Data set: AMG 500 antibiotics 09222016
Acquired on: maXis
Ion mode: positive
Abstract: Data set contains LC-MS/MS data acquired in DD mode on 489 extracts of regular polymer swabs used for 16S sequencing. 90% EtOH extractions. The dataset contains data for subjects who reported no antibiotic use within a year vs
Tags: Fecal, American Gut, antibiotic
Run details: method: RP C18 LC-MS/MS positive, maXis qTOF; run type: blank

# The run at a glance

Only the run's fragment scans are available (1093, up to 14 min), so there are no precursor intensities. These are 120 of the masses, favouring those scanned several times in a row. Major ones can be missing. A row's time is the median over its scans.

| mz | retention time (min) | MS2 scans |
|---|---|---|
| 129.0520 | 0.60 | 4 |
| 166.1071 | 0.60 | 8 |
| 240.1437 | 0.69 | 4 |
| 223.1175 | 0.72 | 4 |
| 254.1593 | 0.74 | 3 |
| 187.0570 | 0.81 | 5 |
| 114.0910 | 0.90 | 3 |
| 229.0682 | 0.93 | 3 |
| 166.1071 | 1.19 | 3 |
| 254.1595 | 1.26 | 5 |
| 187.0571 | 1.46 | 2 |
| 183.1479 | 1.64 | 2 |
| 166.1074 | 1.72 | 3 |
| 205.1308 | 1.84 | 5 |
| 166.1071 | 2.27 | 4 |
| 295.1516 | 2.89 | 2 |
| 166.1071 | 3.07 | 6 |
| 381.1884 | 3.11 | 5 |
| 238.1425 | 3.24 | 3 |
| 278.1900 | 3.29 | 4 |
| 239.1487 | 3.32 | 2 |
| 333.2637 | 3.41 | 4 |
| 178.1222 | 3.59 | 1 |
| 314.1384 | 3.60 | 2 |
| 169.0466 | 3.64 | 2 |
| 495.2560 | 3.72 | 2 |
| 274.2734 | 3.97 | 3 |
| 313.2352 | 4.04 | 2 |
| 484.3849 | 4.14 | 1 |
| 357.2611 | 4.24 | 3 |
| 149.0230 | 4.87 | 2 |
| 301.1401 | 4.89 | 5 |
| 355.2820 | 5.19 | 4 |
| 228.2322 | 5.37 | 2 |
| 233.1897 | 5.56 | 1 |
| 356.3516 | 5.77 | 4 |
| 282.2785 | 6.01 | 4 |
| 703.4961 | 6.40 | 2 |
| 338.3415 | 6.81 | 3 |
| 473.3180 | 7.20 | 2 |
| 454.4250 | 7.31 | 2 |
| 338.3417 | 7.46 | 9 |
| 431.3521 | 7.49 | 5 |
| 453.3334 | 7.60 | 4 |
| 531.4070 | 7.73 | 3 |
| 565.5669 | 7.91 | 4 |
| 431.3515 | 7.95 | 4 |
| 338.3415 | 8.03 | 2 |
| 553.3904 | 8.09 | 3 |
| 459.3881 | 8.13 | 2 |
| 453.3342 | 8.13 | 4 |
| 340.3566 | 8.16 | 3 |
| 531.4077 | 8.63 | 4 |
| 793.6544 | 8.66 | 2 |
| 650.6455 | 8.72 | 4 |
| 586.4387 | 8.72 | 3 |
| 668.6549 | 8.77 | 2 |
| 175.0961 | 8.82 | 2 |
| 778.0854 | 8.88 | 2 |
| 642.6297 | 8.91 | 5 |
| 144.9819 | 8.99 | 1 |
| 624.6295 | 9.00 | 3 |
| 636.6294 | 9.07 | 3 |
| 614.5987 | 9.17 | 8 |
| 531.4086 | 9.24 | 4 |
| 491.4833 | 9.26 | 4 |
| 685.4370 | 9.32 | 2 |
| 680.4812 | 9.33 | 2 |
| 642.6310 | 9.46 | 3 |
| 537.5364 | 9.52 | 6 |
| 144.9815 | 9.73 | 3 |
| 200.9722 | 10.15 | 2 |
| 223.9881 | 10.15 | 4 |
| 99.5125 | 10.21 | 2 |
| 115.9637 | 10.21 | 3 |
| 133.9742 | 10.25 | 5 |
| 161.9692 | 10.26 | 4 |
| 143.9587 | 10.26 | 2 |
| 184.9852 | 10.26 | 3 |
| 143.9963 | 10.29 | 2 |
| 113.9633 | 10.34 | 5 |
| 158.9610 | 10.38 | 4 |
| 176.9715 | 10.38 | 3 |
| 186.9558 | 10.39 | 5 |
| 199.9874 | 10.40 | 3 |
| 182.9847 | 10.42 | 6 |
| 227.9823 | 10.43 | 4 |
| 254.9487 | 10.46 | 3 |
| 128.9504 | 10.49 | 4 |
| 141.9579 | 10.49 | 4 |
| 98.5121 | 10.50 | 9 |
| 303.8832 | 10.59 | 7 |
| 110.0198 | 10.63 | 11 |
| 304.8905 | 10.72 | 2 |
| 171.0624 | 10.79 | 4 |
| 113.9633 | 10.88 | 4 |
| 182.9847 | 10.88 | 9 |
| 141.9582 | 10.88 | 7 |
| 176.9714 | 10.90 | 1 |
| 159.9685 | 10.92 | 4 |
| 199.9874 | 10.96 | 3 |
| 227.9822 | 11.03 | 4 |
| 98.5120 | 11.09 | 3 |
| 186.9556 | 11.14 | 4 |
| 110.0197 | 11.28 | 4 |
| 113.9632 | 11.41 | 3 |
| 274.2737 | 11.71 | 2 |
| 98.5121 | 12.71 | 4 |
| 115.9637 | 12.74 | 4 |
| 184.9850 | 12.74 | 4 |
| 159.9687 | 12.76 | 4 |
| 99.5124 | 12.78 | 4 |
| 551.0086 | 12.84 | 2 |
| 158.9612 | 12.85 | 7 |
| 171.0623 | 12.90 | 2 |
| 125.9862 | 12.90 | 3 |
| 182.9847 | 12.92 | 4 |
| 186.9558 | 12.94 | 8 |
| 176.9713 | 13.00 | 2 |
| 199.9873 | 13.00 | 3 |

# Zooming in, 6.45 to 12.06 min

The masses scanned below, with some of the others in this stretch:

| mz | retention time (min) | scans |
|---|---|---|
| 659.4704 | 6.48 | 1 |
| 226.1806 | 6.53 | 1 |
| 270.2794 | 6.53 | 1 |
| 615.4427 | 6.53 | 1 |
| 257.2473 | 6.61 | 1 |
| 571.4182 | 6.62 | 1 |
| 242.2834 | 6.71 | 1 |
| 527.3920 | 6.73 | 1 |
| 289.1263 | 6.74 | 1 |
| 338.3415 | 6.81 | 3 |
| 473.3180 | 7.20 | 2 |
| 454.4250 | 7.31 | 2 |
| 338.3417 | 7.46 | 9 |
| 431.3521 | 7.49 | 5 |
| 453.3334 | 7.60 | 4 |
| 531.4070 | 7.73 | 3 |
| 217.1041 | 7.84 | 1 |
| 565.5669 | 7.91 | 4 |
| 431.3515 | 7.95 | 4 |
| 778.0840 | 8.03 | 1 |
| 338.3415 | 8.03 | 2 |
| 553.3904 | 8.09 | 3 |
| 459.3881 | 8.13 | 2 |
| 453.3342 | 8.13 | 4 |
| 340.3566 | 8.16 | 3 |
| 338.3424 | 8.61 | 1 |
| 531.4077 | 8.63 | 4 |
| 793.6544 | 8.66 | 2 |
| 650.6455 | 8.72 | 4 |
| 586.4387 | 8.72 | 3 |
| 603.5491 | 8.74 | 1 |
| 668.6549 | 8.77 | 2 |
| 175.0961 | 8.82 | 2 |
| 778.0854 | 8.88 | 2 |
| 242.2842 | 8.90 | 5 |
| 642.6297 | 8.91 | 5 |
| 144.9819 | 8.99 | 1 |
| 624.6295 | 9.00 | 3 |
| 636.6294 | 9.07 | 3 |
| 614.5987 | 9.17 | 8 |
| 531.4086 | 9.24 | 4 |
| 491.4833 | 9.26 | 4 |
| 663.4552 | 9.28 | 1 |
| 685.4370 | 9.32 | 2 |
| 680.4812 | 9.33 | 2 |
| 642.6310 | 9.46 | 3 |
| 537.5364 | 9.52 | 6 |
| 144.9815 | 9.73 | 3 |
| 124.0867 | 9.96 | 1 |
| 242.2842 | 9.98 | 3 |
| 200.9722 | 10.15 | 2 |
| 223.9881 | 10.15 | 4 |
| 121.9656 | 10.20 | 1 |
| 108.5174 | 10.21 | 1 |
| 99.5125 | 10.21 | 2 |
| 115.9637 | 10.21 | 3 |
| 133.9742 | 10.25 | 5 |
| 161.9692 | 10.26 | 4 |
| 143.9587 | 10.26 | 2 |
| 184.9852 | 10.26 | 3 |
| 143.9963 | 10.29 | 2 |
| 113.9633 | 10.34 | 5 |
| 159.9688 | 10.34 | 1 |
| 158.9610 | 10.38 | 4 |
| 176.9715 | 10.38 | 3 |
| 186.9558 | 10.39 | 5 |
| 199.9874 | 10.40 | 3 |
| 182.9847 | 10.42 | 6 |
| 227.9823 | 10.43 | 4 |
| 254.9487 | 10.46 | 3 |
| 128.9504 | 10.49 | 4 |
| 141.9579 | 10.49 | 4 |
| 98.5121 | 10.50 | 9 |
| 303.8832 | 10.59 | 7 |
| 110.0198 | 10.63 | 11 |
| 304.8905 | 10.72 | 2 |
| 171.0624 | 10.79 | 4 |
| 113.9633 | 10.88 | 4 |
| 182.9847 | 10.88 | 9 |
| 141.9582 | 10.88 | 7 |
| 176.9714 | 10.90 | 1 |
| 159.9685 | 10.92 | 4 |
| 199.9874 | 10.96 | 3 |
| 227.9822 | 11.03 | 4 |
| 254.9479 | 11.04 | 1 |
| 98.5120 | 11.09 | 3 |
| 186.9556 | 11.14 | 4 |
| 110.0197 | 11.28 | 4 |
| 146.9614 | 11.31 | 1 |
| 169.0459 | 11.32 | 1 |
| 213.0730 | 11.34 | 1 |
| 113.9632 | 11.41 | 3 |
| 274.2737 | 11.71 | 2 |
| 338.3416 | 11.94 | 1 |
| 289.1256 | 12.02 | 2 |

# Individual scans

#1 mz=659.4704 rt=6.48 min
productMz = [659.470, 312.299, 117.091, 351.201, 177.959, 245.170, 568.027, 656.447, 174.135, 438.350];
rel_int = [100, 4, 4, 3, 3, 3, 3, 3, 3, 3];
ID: Composition C34H68NaO10+; not identified further. Another ion of the same compound would help confirm this.

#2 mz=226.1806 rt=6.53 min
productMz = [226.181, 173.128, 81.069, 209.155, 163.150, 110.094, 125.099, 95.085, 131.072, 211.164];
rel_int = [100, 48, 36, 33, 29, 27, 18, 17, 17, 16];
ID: Composition C13H24NO2+; not identified further.

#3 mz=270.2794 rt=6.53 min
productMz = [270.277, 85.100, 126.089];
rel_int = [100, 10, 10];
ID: Tentative composition C17H36NO+. A better scan would help confirm this.
Fragment ions:
  85.100 = C6H13+
  270.277 = C17H36NO+ precursor

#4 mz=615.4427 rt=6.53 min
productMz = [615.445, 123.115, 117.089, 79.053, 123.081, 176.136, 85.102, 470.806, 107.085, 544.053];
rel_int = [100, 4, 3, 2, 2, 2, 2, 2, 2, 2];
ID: Tentative composition C32H64NaO9+. Another ion of the same compound would help confirm this.

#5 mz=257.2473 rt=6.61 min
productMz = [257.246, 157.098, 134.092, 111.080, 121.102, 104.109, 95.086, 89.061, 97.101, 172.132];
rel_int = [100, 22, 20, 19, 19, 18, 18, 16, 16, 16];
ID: Tentative composition C16H33O2+.

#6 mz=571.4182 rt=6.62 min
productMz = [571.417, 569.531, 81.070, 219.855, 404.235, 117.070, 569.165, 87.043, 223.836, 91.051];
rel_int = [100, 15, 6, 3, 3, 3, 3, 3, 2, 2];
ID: Composition C30H60NaO8+; not identified further. Another ion of the same compound would help confirm this.

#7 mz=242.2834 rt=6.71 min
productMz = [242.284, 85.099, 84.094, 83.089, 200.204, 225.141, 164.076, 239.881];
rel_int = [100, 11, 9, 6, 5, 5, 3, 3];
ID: Tentative composition C16H36N+.

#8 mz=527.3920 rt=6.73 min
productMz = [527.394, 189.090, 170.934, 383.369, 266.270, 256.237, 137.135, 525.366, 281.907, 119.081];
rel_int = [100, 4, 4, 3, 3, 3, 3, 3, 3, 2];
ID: Composition C28H56NaO7+; not identified further. Another ion of the same compound would help confirm this.

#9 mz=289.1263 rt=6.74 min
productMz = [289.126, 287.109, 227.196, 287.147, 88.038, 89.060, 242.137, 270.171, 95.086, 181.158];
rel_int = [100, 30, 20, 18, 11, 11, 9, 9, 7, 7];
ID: By mass alone: 95.086 C7H11+, 89.060 C4H9O2+. Commonly read as 89.060 (polyethylene glycol unit), though other structures fit. No confident formula. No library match.

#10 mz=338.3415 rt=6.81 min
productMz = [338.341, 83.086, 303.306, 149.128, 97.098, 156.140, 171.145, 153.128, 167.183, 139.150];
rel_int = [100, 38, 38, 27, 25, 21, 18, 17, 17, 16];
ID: Ion C22H44NO+, likely [M+H]+ of C22H43NO; structure open.

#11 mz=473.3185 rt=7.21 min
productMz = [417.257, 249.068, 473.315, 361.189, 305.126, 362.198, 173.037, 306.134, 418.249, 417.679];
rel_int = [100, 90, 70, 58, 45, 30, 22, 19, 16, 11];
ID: Losses from the precursor: C4H8 to 417.257. No confident formula. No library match.

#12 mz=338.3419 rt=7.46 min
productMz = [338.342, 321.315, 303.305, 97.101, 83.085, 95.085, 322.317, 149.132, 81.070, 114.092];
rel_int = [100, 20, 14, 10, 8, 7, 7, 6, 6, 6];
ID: C22H43NO, seen as [M+H]+: FA 22:1 amide. Belongs to fatty acid amide.
Fragment ions:
  81.070 = C6H9+
  83.085 = C6H11+
  95.085 = C7H11+
  97.101 = C7H13+
  114.092 = C6H12NO+
  149.132 = C11H17+
  303.305 = C22H39+ loss of H2O + NH3
  321.315 = C22H41O+ loss of NH3
  338.342 = C22H44NO+ precursor

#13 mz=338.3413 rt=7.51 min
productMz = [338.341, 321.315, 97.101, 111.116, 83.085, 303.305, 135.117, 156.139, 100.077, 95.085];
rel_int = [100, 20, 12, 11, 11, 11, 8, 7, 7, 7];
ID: Ion C22H44NO+, likely [M+H]+ of C22H43NO; structure open. Likely class: Fatty Acyls.
Fragment ions:
  83.085 = C6H11+
  95.085 = C7H11+
  97.101 = C7H13+
  100.077 = C5H10NO+
  111.116 = C8H15+
  135.117 = C10H15+
  156.139 = C9H18NO+
  303.305 = C22H39+ loss of H2O + NH3
  321.315 = C22H41O+ loss of NH3
  338.341 = C22H44NO+ precursor

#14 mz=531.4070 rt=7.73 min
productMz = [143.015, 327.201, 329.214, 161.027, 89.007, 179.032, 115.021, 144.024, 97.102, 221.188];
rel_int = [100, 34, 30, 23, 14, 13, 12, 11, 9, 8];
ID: Composition C30H59O5S+; not identified further.
Ranked candidates for C30H58O5S [M+H]+:
  18% Didodecyl 3,3'-sulphinylbispropionate, CCCCCCCCCCCCOC(=O)CC[S+]([O-])CCC(=O)OCCCCCCCCCCCC
  16% CCCCCCCCCCCCOC(=O)CCSCCC(=O)OCCCCCCC(O)CCCCC
  66% none of these
Fragment ions:
  97.102 = C7H13+
  115.021 = C5H7OS+
  143.015 = C6H7O2S+
  161.027 = C6H9O3S+
  329.214 = C18H33O3S+

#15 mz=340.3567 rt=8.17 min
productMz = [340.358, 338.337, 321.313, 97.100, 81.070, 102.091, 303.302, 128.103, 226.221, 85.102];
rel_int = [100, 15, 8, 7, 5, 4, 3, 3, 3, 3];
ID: Tentative composition C22H46NO+.

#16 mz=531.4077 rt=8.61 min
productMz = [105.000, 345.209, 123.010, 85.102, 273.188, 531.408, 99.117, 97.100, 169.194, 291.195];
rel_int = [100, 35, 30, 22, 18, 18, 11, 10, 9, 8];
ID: Level 2: C30H58O5S | [M+H]+ | CCCCCCCCCCCCOC(=O)CCSCCC(=O)OCCCCCCC(O)CCCCC The spectrum does not place double bonds or branches. Compound class: Organic acids and derivatives / Carboxylic acids and derivatives.
Fragment ions:
  85.102 = C6H13+
  97.100 = C7H13+
  99.117 = C7H15+
  105.000 = C3H5O2S+
  123.010 = C3H7O3S+
  273.188 = C15H29O2S+
  291.195 = C18H27O3+
  345.209 = C18H33O4S+
  531.408 = C30H59O5S+ precursor

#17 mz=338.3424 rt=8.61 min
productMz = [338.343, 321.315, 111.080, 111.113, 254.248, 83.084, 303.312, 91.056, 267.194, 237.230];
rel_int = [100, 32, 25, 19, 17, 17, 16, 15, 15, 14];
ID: Ion C22H44NO+, likely [M+H]+ of C22H43NO; structure open.

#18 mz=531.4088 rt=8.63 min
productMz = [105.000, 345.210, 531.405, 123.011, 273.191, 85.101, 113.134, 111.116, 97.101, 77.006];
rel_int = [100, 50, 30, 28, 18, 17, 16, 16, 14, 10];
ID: [M+H]+ of C30H58O5S; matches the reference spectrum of CCCCCCCCCCCCOC(=O)CCSCCC(=O)OCCCCCCC(O)CCCCC. Chain isomers are possible. (Organic acids and derivatives / Carboxylic acids and derivatives).
Fragment ions:
  77.006 = C2H5OS+
  85.101 = C6H13+
  97.101 = C7H13+
  105.000 = C3H5O2S+
  111.116 = C8H15+
  123.011 = C3H7O3S+
  345.210 = C18H33O4S+
  531.405 = C30H59O5S+ precursor

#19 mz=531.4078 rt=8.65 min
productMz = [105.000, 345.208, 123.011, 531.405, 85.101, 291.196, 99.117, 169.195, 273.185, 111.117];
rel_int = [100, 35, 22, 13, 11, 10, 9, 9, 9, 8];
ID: [M+H]+ of C30H58O5S; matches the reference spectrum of C(CCCCCCCCC)CCOC(=O)CCSCCC(=O)OCCCCCCC(O)CCCCC. Branching and double-bond position are not determined by this spectrum.
Fragment ions:
  85.101 = C6H13+
  99.117 = C7H15+
  105.000 = C3H5O2S+
  111.117 = C8H15+
  123.011 = C3H7O3S+
  169.195 = C12H25+
  273.185 = C18H25O2+
  291.196 = C18H27O3+
  345.208 = C18H33O4S+
  531.405 = C30H59O5S+ precursor

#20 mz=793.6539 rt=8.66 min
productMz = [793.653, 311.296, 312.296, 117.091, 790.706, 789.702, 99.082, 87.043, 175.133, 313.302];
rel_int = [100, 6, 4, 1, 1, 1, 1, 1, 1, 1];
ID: Tentative composition C46H90NaO8+. Another ion of the same compound would help confirm this.

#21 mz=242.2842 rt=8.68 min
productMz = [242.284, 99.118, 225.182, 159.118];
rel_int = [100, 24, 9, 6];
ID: Composition C16H36N+; not identified further. Likely class: Organonitrogen compounds.
Fragment ions:
  99.118 = C7H15+
  242.284 = C16H36N+ precursor

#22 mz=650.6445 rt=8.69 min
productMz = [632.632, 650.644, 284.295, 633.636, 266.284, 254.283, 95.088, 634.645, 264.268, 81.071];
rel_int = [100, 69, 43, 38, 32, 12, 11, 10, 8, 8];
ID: Ion C42H84NO3+, likely [M+H]+ of C42H83NO3; structure open.
Fragment ions:
  81.071 = C6H9+
  254.283 = C17H36N+
  264.268 = C18H34N+
  266.284 = C18H36N+
  284.295 = C18H38NO+
  632.632 = C42H82NO2+ loss of H2O
  650.644 = C42H84NO3+ precursor

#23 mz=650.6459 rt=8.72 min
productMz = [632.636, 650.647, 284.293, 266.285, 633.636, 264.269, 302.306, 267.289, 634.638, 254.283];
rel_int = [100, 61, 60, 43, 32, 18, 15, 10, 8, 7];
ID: Composition C42H84NO3+; not identified further. Likely class: Sphingolipids.
Fragment ions:
  254.283 = C17H36N+
  264.269 = C18H34N+
  266.285 = C18H36N+
  284.293 = C18H38NO+
  302.306 = C18H40NO2+
  632.636 = C42H82NO2+ loss of H2O
  650.647 = C42H84NO3+ precursor

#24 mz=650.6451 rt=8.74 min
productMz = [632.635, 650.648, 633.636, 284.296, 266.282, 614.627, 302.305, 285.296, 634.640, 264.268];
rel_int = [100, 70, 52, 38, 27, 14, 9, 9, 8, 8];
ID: Ion C42H84NO3+, likely [M+H]+ of C42H83NO3; structure open. Likely class: Sphingolipids.
Fragment ions:
  264.268 = C18H34N+
  266.282 = C18H36N+
  284.296 = C18H38NO+
  302.305 = C18H40NO2+
  632.635 = C42H82NO2+ loss of H2O
  650.648 = C42H84NO3+ precursor

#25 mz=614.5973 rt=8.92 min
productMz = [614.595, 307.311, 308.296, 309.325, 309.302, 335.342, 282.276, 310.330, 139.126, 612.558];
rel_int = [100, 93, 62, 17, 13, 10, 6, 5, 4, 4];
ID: Composition C40H76N3O+; not identified further.
Fragment ions:
  307.311 = C20H39N2+
  308.296 = C20H38NO+
  309.325 = C20H41N2+
  335.342 = C22H43N2+
  614.595 = C40H76N3O+ precursor

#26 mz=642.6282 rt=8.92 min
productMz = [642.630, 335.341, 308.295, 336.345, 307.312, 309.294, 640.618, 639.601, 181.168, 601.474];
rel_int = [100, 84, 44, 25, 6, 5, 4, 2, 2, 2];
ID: Ion C42H80N3O+, likely [M]+ of C42H80N3O; structure open. A better scan would help confirm this.
Ranked candidates for C42H80N3O [M]+:
  27% CCCCCCCCC=CCCCCCCCC(=O)NCC[N+]1(CC)CCN=C1CCCCCCCC=CCCCCCCCC
  8% CCCCCCCCC=CCCCCCCCC(=O)NCC[N+]1=C(CCCCCCCC=CCCCCCCCC)N(CC)CC1
  65% none of these
Fragment ions:
  307.312 = C20H39N2+
  308.295 = C20H38NO+
  335.341 = C22H43N2+
  642.630 = C42H80N3O+ precursor

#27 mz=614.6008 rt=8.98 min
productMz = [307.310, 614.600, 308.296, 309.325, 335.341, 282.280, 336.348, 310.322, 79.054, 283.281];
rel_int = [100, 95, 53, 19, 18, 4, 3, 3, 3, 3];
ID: Composition C40H76N3O+; not identified further.
Fragment ions:
  282.280 = C18H36NO+
  307.310 = C20H39N2+
  308.296 = C20H38NO+
  309.325 = C20H41N2+
  335.341 = C22H43N2+
  614.600 = C40H76N3O+ precursor

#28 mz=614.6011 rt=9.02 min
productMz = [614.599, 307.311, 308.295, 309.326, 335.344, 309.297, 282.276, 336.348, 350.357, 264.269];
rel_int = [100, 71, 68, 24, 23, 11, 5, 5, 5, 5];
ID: Composition C40H76N3O+; not identified further.
Fragment ions:
  264.269 = C18H34N+
  307.311 = C20H39N2+
  308.295 = C20H38NO+
  309.326 = C20H41N2+

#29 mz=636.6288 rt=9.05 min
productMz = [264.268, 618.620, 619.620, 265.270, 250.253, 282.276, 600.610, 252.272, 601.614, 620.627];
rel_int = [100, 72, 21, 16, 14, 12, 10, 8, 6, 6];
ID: Ion C41H82NO3+, likely [M+H]+ of C41H81NO3; structure open. Likely class: Sphingolipids.
Fragment ions:
  250.253 = C17H32N+
  264.268 = C18H34N+
  600.610 = C41H78NO+ loss of 2 H2O
  618.620 = C41H80NO2+ loss of H2O

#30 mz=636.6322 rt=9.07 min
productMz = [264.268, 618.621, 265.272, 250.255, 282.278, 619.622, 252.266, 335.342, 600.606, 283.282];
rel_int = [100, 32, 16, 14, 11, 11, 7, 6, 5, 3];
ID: The fragments point to ceramide: Cer 18:1;O2/23:0, C41H81NO3, [M+H]+.
Fragment ions:
  264.268 = C18H34N+
  282.278 = C18H36NO+
  600.606 = C41H78NO+ loss of 2 H2O
  618.621 = C41H80NO2+ loss of H2O

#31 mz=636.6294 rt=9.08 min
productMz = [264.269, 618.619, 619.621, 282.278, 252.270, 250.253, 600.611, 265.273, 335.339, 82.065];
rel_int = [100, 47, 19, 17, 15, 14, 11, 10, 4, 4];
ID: Cer 18:1;O2/23:0, C41H81NO3, [M+H]+; ceramide by its class-specific fragments.
Fragment ions:
  250.253 = C17H32N+
  264.269 = C18H34N+
  282.278 = C18H36NO+
  600.611 = C41H78NO+ loss of 2 H2O
  618.619 = C41H80NO2+ loss of H2O

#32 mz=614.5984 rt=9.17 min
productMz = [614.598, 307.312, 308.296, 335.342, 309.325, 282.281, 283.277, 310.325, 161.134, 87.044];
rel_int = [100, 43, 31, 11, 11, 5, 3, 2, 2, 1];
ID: Composition C40H76N3O+; not identified further.
Fragment ions:
  282.281 = C18H36NO+
  307.312 = C20H39N2+
  308.296 = C20H38NO+
  309.325 = C20H41N2+
  335.342 = C22H43N2+
  614.598 = C40H76N3O+ precursor

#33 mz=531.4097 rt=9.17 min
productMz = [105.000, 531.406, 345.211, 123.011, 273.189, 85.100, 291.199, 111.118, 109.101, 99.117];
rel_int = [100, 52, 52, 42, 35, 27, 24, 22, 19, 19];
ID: Level 3: C30H58O5S | [M+H]+ | CCCCCCCCCCCCOC(=O)CCSCCC(=O)OCCCCCCC(O)CCCCC or isomer Chain, branch and double-bond positions are not determined.
Fragment ions:
  85.100 = C6H13+
  99.117 = C7H15+
  105.000 = C3H5O2S+
  111.118 = C8H15+
  123.011 = C3H7O3S+
  273.189 = C15H29O2S+
  291.199 = C15H31O3S+
  345.211 = C18H33O4S+
  531.406 = C30H59O5S+ precursor

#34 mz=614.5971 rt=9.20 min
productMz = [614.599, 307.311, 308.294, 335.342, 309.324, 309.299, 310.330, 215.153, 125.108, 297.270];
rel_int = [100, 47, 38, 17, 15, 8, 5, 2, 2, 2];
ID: Composition C40H76N3O+; not identified further.
Fragment ions:
  307.311 = C20H39N2+
  308.294 = C20H38NO+
  309.324 = C20H41N2+
  335.342 = C22H43N2+
  614.599 = C40H76N3O+ precursor

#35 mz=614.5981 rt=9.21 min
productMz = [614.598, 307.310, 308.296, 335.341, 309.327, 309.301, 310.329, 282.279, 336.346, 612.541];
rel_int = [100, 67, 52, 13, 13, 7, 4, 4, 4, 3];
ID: Composition C40H76N3O+; not identified further.
Fragment ions:
  282.279 = C18H36NO+
  307.310 = C20H39N2+
  308.296 = C20H38NO+
  309.327 = C20H41N2+
  335.341 = C22H43N2+

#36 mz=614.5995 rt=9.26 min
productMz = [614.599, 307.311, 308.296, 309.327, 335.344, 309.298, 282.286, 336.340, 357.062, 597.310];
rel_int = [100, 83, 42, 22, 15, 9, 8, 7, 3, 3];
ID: Composition C40H76N3O+; not identified further.
Fragment ions:
  307.311 = C20H39N2+
  308.296 = C20H38NO+
  309.327 = C20H41N2+
  335.344 = C22H43N2+
  614.599 = C40H76N3O+ precursor

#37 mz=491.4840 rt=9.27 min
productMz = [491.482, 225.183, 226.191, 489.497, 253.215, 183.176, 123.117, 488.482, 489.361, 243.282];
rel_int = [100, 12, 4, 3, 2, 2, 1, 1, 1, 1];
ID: By mass alone: 123.117 C9H15+. No confident formula. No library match.

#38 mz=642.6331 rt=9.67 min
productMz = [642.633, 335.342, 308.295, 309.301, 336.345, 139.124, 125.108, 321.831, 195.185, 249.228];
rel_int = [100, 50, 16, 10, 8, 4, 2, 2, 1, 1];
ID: Ion C42H80N3O+, likely [M]+ of C42H80N3O; structure open.
Ranked candidates for C42H80N3O [M]+:
  16% CCCCCCCCC=CCCCCCCCCC1=NCC[N+]1(C)CCNC(=O)CCCCCCCC=CCCCCCCCC
  16% CCCCCCCCC=CCCCCCCCC(=O)NCC[N+]1(CC)CCN=C1CCCCCCCC=CCCCCCCCC
  68% none of these
Fragment ions:
  139.124 = C8H15N2+
  308.295 = C20H38NO+
  335.342 = C22H43N2+
  642.633 = C42H80N3O+ precursor

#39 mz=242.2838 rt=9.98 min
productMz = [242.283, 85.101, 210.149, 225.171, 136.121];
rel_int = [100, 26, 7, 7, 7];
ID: Composition C16H36N+; not identified further. Likely class: Organonitrogen compounds.
Fragment ions:
  85.101 = C6H13+
  242.283 = C16H36N+ precursor

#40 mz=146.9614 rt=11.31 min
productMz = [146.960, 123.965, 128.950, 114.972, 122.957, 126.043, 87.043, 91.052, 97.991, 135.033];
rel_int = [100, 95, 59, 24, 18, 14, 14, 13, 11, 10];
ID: Losses from the precursor: H2O to 128.950. No confident formula. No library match.

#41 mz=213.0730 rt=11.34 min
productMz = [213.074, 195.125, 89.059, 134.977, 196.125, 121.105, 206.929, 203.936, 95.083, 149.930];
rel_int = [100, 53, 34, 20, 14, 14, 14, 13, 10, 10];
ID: By mass alone: 89.059 C4H9O2+. Commonly read as 89.059 (polyethylene glycol unit), though other structures fit. No confident formula. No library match.

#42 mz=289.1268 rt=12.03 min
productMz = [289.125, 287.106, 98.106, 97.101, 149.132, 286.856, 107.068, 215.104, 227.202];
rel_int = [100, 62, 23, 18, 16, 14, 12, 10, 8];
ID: By mass alone: 149.132 C11H17+, 97.101 C7H13+. No confident formula. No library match.

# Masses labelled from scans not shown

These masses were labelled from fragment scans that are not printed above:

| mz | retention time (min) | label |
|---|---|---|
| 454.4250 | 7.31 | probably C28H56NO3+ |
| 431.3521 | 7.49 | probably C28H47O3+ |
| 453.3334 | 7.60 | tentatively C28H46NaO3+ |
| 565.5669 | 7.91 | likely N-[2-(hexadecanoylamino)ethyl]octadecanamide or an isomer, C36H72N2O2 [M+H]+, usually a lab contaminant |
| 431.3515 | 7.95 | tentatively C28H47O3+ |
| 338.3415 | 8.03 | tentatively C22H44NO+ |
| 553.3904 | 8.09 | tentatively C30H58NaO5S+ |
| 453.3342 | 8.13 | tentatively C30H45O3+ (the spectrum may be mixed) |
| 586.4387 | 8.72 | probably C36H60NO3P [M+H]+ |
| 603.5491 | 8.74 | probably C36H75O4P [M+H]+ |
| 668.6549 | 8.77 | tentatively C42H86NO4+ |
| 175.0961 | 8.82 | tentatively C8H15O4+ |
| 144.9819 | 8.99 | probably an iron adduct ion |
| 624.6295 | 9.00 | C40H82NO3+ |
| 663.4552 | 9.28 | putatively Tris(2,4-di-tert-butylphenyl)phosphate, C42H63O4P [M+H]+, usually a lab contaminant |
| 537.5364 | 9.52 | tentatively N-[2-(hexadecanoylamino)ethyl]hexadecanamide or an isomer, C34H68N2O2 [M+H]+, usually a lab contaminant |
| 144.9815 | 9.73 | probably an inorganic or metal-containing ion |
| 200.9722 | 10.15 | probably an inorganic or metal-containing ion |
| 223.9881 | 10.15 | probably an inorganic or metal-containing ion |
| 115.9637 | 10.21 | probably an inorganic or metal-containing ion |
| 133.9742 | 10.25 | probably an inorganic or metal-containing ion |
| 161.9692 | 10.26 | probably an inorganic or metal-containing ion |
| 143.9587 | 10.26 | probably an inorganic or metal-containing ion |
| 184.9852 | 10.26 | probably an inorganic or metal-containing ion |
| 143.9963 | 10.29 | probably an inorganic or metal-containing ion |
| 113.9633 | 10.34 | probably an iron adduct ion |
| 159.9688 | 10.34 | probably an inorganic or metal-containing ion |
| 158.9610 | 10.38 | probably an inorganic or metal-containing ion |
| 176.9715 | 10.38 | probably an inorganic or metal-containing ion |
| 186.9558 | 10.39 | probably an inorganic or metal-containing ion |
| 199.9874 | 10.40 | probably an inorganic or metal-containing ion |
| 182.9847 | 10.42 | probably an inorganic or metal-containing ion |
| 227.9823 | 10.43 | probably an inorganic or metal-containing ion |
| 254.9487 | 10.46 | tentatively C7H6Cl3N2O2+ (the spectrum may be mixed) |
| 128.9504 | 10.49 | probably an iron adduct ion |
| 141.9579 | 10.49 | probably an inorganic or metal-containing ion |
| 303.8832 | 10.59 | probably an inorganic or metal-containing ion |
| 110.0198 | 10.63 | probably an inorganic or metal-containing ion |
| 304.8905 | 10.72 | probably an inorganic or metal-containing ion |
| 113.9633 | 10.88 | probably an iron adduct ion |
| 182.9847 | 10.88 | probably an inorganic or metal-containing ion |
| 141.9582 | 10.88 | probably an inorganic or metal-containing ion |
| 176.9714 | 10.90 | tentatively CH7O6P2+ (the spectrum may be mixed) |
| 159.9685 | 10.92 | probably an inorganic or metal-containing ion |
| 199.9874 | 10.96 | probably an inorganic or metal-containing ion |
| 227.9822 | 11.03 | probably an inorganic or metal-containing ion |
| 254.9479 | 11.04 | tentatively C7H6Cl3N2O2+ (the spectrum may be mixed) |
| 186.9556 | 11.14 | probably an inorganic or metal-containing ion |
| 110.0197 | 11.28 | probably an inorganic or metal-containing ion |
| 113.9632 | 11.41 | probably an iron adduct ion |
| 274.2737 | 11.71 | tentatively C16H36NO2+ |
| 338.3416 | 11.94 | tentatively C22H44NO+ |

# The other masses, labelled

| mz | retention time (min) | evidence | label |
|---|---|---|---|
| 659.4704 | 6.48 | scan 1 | probably C34H68NaO10+, in a PEG-type series, so probably a contaminant |
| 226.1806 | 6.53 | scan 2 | probably C13H24NO2+ |
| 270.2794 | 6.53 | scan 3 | tentatively C17H36NO+ |
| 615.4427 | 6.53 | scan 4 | tentatively C32H64NaO9+, in a PEG-type series, so probably a contaminant |
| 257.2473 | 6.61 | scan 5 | tentatively C16H33O2+ |
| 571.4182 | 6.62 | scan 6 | probably C30H60NaO8+, in a PEG-type series, so probably a contaminant |
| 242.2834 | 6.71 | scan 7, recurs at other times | tentatively C16H36N+ (perhaps background, or a peak's tail) |
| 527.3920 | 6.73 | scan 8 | probably C28H56NaO7+, in a PEG-type series, so probably a contaminant |
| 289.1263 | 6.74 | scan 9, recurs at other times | unlabelled (perhaps background, or a peak's tail) |
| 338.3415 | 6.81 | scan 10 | probably C22H43NO [M+H]+ |
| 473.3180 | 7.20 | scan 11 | unlabelled |
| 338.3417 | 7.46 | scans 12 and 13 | putatively FA 22:1 amide, C22H43NO [M+H]+, usually a lab contaminant |
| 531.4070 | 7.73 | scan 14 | C30H59O5S+ |
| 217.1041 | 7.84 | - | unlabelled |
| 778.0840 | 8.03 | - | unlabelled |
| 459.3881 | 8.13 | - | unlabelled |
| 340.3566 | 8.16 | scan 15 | tentatively C22H46NO+ |
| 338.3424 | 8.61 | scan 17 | probably C22H43NO [M+H]+ |
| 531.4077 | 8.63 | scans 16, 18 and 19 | putatively CCCCCCCCCCCCOC(=O)CCSCCC(=O)OCCCCCCC(O)CCCCC or an isomer, C30H58O5S [M+H]+, usually a lab contaminant |
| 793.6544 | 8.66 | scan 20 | tentatively C46H90NaO8+ |
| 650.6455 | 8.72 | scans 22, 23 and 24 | probably C42H83NO3 [M+H]+ |
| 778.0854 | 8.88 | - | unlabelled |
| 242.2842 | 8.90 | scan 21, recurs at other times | C16H36N+ (perhaps background, or a peak's tail) |
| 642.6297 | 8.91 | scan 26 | probably C42H80N3O [M]+ |
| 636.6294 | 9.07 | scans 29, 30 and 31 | Cer 18:1;O2/23:0, C41H81NO3 [M+H]+ |
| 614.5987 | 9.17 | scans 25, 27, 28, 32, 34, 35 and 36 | C40H76N3O+ |
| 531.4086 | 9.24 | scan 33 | tentatively CCCCCCCCCCCCOC(=O)CCSCCC(=O)OCCCCCCC(O)CCCCC or an isomer, C30H58O5S [M+H]+, usually a lab contaminant |
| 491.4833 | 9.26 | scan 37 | unlabelled |
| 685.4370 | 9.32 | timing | probably [M+Na]+ of the molecule that gives 663.4552 (putatively Tris(2,4-di-tert-butylphenyl)phosphate), usually a lab contaminant |
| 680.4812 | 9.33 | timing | probably [M+NH4]+ of the molecule that gives 663.4552 (putatively Tris(2,4-di-tert-butylphenyl)phosphate), usually a lab contaminant |
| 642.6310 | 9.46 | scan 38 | probably C42H80N3O [M]+ |
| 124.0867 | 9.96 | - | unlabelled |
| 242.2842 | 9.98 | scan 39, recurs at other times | C16H36N+ (perhaps background, or a peak's tail) |
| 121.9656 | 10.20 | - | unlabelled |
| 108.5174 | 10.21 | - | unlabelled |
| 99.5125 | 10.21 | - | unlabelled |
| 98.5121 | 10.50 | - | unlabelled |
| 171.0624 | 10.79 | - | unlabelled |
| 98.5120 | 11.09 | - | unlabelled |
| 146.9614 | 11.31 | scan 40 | unlabelled |
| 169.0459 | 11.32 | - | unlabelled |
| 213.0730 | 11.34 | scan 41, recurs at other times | unlabelled (perhaps background, or a peak's tail) |
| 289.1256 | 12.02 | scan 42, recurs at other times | unlabelled (perhaps background, or a peak's tail) |

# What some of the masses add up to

- At 9.28 min, 3 masses probably come from one molecule, putatively Tris(2,4-di-tert-butylphenyl)phosphate (C42H63O4P), usually a lab contaminant: 663.4552 [M+H]+, 685.4370 [M+Na]+ and 680.4812 [M+NH4]+.